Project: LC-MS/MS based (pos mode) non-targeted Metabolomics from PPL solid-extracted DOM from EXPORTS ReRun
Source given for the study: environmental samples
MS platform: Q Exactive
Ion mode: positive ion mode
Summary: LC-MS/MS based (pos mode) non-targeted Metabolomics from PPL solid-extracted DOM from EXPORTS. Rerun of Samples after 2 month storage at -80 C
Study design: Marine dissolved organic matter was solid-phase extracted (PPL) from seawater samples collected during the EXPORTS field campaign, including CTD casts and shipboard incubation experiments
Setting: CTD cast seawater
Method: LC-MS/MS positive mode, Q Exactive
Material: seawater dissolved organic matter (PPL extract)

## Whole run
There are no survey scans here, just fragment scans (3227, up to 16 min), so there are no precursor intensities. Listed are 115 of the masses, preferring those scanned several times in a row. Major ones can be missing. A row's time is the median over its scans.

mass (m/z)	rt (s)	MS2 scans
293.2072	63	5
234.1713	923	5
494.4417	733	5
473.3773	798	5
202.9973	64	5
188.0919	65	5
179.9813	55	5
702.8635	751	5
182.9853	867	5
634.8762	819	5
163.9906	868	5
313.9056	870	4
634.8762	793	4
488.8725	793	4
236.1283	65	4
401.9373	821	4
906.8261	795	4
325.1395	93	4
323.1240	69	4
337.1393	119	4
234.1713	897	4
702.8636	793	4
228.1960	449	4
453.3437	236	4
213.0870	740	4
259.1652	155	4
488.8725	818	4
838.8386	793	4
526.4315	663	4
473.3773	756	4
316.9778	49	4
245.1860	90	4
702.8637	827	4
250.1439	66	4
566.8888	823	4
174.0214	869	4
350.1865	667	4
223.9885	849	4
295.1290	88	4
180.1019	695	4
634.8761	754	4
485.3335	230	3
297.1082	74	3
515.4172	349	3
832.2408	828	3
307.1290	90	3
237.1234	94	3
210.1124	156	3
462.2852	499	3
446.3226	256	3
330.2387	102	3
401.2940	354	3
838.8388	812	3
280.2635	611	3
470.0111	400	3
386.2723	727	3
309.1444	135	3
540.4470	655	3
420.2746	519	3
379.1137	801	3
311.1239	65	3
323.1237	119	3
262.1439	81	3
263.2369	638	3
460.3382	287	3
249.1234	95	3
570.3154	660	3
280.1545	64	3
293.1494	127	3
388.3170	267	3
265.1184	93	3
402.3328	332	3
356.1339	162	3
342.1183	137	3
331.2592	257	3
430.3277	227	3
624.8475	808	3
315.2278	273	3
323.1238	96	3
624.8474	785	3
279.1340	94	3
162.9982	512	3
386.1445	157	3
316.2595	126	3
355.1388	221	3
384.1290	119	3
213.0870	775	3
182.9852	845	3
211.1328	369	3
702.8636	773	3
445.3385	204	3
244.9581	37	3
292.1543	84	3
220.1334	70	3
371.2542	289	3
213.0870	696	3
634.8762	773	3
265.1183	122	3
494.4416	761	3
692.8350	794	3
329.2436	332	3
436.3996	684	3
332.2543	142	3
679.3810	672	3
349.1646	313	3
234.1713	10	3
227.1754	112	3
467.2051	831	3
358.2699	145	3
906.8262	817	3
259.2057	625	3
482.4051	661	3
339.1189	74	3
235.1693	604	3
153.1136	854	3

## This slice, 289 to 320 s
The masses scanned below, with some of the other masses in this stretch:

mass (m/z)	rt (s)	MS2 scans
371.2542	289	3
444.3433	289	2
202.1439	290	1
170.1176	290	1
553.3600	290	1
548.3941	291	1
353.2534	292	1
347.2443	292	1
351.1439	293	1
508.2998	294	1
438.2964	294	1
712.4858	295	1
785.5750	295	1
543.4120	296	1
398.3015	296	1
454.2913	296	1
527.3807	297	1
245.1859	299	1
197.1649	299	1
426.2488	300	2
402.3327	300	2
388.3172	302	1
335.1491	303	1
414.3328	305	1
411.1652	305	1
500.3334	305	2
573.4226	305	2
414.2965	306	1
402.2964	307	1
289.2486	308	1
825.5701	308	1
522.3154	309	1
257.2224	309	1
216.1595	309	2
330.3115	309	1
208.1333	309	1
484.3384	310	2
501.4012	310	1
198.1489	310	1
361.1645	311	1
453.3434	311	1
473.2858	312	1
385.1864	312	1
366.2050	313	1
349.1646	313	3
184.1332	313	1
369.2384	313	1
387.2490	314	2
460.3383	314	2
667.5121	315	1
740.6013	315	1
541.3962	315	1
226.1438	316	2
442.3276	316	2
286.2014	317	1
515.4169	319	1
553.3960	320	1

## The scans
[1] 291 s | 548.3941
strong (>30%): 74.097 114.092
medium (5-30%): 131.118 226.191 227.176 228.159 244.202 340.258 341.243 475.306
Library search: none. No formula scored well. Small ions: 131.118 C6H15N2O+, 114.092 C6H12NO+, 74.097 C4H12N+.

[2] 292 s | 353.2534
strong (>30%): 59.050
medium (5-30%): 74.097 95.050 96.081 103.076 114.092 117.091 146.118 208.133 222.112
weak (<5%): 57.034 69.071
Ion C17H37O7+, likely [M+H]+ of C17H36O7; structure open. Estimated probability 0.85.
Peaks:
- m/z 57.034 C3H5O+
- m/z 59.050 C3H7O+
- m/z 69.071 C5H9+
- m/z 95.050 C6H7O+
- m/z 103.076 C5H11O2+
- m/z 117.091 C6H13O2+

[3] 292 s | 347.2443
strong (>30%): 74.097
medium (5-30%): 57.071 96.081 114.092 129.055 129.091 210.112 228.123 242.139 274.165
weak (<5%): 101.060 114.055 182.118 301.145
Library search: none. Candidate ion formulas, none certain: C19H31N4O2+, score 0.19. Small ions: 129.091 C7H13O2+, 129.055 C6H9O3+, 114.092 C6H12NO+, 96.081 C6H10N+, 74.097 C4H12N+.

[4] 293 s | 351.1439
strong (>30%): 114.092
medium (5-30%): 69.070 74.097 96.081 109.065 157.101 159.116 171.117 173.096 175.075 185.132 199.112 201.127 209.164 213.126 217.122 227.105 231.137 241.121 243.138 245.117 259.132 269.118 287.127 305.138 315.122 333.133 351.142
The ion is C18H23O7+. This scan alone may not settle the call. Much of the strong signal is not assigned to this ion.

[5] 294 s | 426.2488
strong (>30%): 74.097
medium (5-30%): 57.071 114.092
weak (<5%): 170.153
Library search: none. No formula scored well. Small ions: 114.092 C6H12NO+, 74.097 C4H12N+, 57.071 C4H9+.

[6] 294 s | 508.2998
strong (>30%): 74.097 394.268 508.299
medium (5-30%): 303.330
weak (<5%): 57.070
Best ion formula, uncertain: C24H43N3NaO7+. This ion alone may not settle the call. Estimated probability 0.72.
Peaks:
- m/z 57.070 C4H9+
- m/z 74.097 C4H12N+
- m/z 394.268 C19H37N3NaO4+
- m/z 508.299 precursor

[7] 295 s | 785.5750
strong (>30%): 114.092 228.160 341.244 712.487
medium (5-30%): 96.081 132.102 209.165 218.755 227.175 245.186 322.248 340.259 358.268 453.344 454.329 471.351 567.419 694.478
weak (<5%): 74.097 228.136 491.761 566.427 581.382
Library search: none. No formula scored well. Small ions: 114.092 C6H12NO+, 96.081 C6H10N+.

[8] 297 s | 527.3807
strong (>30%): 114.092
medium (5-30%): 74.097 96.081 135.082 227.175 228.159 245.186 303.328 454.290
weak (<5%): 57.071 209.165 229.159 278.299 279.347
Ion C27H51N4O6+, likely [M+H]+ of C27H50N4O6; structure open. This scan alone may not settle the call. Estimated probability 0.71.
Peaks:
- m/z 57.071 C4H9+
- m/z 74.097 C4H12N+
- m/z 96.081 C6H10N+
- m/z 114.092 C6H12NO+
- m/z 135.082 C9H11O+
- m/z 209.165 C12H21N2O+
- m/z 227.175 C12H23N2O2+
- m/z 229.159 C16H21O+
- m/z 245.186 C12H25N2O3+

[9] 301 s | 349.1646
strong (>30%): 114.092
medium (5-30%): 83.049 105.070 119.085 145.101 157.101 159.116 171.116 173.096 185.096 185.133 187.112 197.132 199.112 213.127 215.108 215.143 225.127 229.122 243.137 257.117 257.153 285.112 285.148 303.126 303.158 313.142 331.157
Ion C19H25O6+, likely [M+H]+ of C19H24O6; structure open. Estimated probability 0.87.
Peaks:
- m/z 83.049 C5H7O+
- m/z 105.070 C8H9+
- m/z 119.085 C9H11+
- m/z 145.101 C11H13+
- m/z 157.101 C12H13+
- m/z 159.116 C12H15+
- m/z 171.116 C13H15+
- m/z 173.096 C12H13O+
- m/z 185.096 C13H13O+
- m/z 185.133 C14H17+
- m/z 187.112 C13H15O+
- m/z 197.132 C15H17+
- m/z 199.112 C14H15O+
- m/z 213.127 C15H17O+
- m/z 215.108 C14H15O2+
- m/z 225.127 C16H17O+
- m/z 285.148 C18H21O3+

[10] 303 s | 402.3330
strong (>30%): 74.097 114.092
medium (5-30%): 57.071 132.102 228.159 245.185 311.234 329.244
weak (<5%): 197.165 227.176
Best ion formula, uncertain: C21H44N3O4+. Estimated probability 0.60.
Peaks:
- m/z 57.071 C4H9+
- m/z 74.097 C4H12N+
- m/z 114.092 C6H12NO+
- m/z 132.102 C6H14NO2+
- m/z 197.165 C11H21N2O+
- m/z 227.176 C12H23N2O2+
- m/z 228.159 C12H22NO3+
- m/z 329.244 C17H33N2O4+

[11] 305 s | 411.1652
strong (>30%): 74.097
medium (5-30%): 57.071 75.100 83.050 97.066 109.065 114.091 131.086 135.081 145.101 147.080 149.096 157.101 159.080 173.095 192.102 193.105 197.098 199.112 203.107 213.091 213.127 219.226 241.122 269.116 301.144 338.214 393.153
The ion is C20H27O9+. This scan alone may not settle the call. Much of the strong signal is not assigned to this ion.

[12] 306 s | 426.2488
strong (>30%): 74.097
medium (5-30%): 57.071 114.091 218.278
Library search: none. Candidate ion formulas, none certain: C22H36NO7+, score 0.67. Under C22H36NO7+: fragment formulas: 114.091 C6H12NO+, 74.097 C4H12N+, 57.071 C4H9+.

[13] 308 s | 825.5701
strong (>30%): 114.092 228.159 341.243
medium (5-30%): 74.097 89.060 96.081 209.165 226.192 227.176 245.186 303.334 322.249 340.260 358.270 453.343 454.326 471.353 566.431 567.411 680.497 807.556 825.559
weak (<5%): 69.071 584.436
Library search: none. No formula scored well. Small ions: 114.092 C6H12NO+, 96.081 C6H10N+, 89.060 C4H9O2+, 74.097 C4H12N+.

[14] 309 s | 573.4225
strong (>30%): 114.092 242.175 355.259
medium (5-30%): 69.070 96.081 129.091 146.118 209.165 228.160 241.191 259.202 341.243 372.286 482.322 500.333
Ion C29H57N4O7+, likely [M+NH4]+ of C29H53N3O7; structure open. Estimated probability 0.88.
Peaks:
- m/z 69.070 C5H9+
- m/z 96.081 C6H10N+
- m/z 114.092 C6H12NO+
- m/z 129.091 C7H13O2+
- m/z 146.118 C7H16NO2+
- m/z 209.165 C12H21N2O+
- m/z 228.160 C12H22NO3+
- m/z 242.175 C13H24NO3+
- m/z 259.202 C13H27N2O3+
- m/z 355.259 C19H35N2O4+
- m/z 372.286 C19H38N3O4+
- m/z 500.333 C25H46N3O7+
Structure candidates for C29H53N3O7 [M+NH4]+, most likely first:
- COC(=O)CCCCCNC(=O)CCCCCNC(=O)CCCCCNC(=O)CCCCC(=O)OC(C)(C)C (in silico) (0.14)
- none of these (0.86)

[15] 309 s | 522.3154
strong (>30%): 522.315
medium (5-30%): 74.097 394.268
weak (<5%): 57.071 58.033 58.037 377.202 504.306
Ion C25H45N3NaO7+, likely [M+Na]+ of C25H45N3O7; structure open. This ion alone may not settle the call. Estimated probability 0.93.
Peaks:
- m/z 57.071 C4H9+
- m/z 74.097 C4H12N+
- m/z 394.268 C19H37N3NaO4+
- m/z 504.306 C25H43N3NaO6+
- m/z 522.315 precursor

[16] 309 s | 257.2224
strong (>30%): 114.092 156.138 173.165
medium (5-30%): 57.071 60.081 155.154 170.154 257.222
The ion is C14H29N2O2+. Estimated probability 0.99.
Peaks:
- m/z 57.071 C4H9+
- m/z 60.081 C3H10N+
- m/z 114.092 C6H12NO+
- m/z 155.154 C9H19N2+
- m/z 156.138 C9H18NO+
- m/z 170.154 C10H20NO+
- m/z 173.165 C9H21N2O+
- m/z 257.222 precursor

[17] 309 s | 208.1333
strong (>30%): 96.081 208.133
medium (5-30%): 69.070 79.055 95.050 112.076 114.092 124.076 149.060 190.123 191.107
The ion is C12H18NO2+. Estimated probability 0.99.
Peaks:
- m/z 69.070 C5H9+
- m/z 79.055 C6H7+
- m/z 95.050 C6H7O+
- m/z 96.081 C6H10N+
- m/z 112.076 C6H10NO+
- m/z 114.092 C6H12NO+
- m/z 124.076 C7H10NO+
- m/z 149.060 C9H9O2+
- m/z 190.123 C12H16NO+
- m/z 191.107 C12H15O2+
- m/z 208.133 precursor

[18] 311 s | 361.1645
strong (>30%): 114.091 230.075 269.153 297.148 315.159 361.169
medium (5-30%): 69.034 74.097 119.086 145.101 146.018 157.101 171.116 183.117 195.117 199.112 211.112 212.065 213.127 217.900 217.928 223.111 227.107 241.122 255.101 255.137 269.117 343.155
The ion is C20H25O6+.

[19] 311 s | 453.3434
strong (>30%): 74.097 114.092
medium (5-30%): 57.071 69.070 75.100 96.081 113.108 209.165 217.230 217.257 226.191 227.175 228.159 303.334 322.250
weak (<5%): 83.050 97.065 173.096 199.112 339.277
Ion C24H45N4O4+, likely [M+H]+ of C24H44N4O4; structure open. Estimated probability 0.75.
Peaks:
- m/z 57.071 C4H9+
- m/z 69.070 C5H9+
- m/z 74.097 C4H12N+
- m/z 83.050 C5H7O+
- m/z 96.081 C6H10N+
- m/z 97.065 C6H9O+
- m/z 113.108 C6H13N2+
- m/z 114.092 C6H12NO+
- m/z 173.096 C12H13O+
- m/z 199.112 C14H15O+
- m/z 209.165 C12H21N2O+
- m/z 226.191 C12H24N3O+
- m/z 228.159 C12H22NO3+
- m/z 322.250 C18H32N3O2+
- m/z 339.277 C18H35N4O2+
Structure candidates for C24H44N4O4 [M+H]+, most likely first:
- O=C1CCCCCNC(=O)CCCCCNC(=O)CCCCCNC(=O)CCCCCN1 (0.11)
- none of these (0.89)

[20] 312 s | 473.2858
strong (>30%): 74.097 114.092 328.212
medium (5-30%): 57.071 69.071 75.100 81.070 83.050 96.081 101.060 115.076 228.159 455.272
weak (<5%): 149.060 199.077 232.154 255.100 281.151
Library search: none. Candidate ion formulas, none certain: C23H41N2O8+, score 0.84. If right, neutral C23H40N2O8, [M+H]+. Under C23H41N2O8+: peaks explained: 328.212 C17H30NO5+, 281.151 C14H21N2O4+, 232.154 C11H22NO4+, 228.159 C12H22NO3+, 199.077 C13H11O2+, 149.060 C9H9O2+, 115.076 C6H11O2+, 114.092 C6H12NO+, 101.060 C5H9O2+, 96.081 C6H10N+, 83.050 C5H7O+, 81.070 C6H9+, 74.097 C4H12N+, 69.071 C5H9+, 57.071 C4H9+.

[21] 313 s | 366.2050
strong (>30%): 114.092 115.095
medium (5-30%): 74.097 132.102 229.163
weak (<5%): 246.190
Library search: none. No formula scored well. Small ions: 114.092 C6H12NO+, 74.097 C4H12N+.

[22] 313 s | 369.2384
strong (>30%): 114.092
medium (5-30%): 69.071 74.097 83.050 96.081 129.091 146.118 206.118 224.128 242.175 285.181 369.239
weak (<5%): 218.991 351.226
The ion is C19H33N2O5+. Estimated probability 1.00.
Peaks:
- m/z 69.071 C5H9+
- m/z 74.097 C4H12N+
- m/z 83.050 C5H7O+
- m/z 96.081 C6H10N+
- m/z 114.092 C6H12NO+
- m/z 129.091 C7H13O2+
- m/z 146.118 C7H16NO2+
- m/z 206.118 C12H16NO2+
- m/z 224.128 C12H18NO3+
- m/z 242.175 C13H24NO3+
- m/z 285.181 C14H25N2O4+
- m/z 369.239 precursor

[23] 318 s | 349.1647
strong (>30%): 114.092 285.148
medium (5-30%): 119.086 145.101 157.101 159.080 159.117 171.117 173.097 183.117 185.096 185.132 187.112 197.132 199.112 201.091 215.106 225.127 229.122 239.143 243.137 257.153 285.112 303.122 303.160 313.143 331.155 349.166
Ion C19H25O6+, likely [M+H]+ of C19H24O6; structure open. Estimated probability 0.89.
Peaks:
- m/z 119.086 C9H11+
- m/z 157.101 C12H13+
- m/z 159.080 C11H11O+
- m/z 159.117 C12H15+
- m/z 171.117 C13H15+
- m/z 173.097 C12H13O+
- m/z 183.117 C14H15+
- m/z 185.096 C13H13O+
- m/z 187.112 C13H15O+
- m/z 199.112 C14H15O+
- m/z 201.091 C13H13O2+
- m/z 303.160 C18H23O4+
- m/z 331.155 C19H23O5+
- m/z 349.166 precursor

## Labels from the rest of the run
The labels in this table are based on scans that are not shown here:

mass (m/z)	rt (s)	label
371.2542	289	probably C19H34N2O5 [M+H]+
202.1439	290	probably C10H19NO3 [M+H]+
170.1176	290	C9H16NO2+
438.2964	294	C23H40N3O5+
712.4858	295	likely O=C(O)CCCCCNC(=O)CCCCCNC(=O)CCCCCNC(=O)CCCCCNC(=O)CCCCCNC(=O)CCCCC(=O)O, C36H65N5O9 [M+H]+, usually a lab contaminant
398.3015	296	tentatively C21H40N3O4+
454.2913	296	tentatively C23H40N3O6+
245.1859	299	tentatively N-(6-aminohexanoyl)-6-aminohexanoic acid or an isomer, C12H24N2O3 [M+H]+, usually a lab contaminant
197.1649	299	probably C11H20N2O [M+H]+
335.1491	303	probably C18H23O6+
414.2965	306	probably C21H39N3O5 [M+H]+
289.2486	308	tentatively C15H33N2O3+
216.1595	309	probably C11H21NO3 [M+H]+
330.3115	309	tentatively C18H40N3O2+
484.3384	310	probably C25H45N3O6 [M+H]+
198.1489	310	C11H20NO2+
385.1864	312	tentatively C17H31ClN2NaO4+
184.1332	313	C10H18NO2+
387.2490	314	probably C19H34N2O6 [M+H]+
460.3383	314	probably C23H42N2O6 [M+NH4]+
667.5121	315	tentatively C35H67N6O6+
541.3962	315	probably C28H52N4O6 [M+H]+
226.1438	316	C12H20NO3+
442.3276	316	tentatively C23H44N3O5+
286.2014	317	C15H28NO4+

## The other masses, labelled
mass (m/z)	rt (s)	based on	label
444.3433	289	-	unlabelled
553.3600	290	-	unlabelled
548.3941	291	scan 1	unlabelled
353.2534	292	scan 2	probably C17H36O7 [M+H]+
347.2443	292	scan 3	unlabelled
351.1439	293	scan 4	probably C18H23O7+ (the spectrum may be mixed)
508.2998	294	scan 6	tentatively C24H43N3NaO7+
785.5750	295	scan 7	unlabelled
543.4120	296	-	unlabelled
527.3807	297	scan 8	probably C27H50N4O6 [M+H]+
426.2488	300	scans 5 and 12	unlabelled
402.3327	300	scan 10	tentatively C21H44N3O4+
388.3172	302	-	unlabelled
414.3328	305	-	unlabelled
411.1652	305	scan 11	probably C20H27O9+ (the spectrum may be mixed)
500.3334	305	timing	probably [M+H]+ of the molecule that gives 522.3154 (C25H45N3O7)
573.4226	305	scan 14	probably C29H53N3O7 [M+NH4]+
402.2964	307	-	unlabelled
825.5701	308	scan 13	unlabelled
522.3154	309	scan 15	probably C25H45N3O7 [M+Na]+
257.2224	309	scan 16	C14H29N2O2+
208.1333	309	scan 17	C12H18NO2+
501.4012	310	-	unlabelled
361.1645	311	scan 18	probably C20H25O6+
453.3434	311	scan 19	probably C24H44N4O4 [M+H]+
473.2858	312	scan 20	unlabelled
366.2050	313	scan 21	unlabelled
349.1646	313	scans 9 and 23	probably C19H24O6 [M+H]+
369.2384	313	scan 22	C19H33N2O5+
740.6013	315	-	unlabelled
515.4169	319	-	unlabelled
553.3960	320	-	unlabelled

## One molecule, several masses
- At 309 s, 2 masses probably come from one molecule, C25H45N3O7: 522.3154 [M+Na]+ and 500.3334 [M+H]+.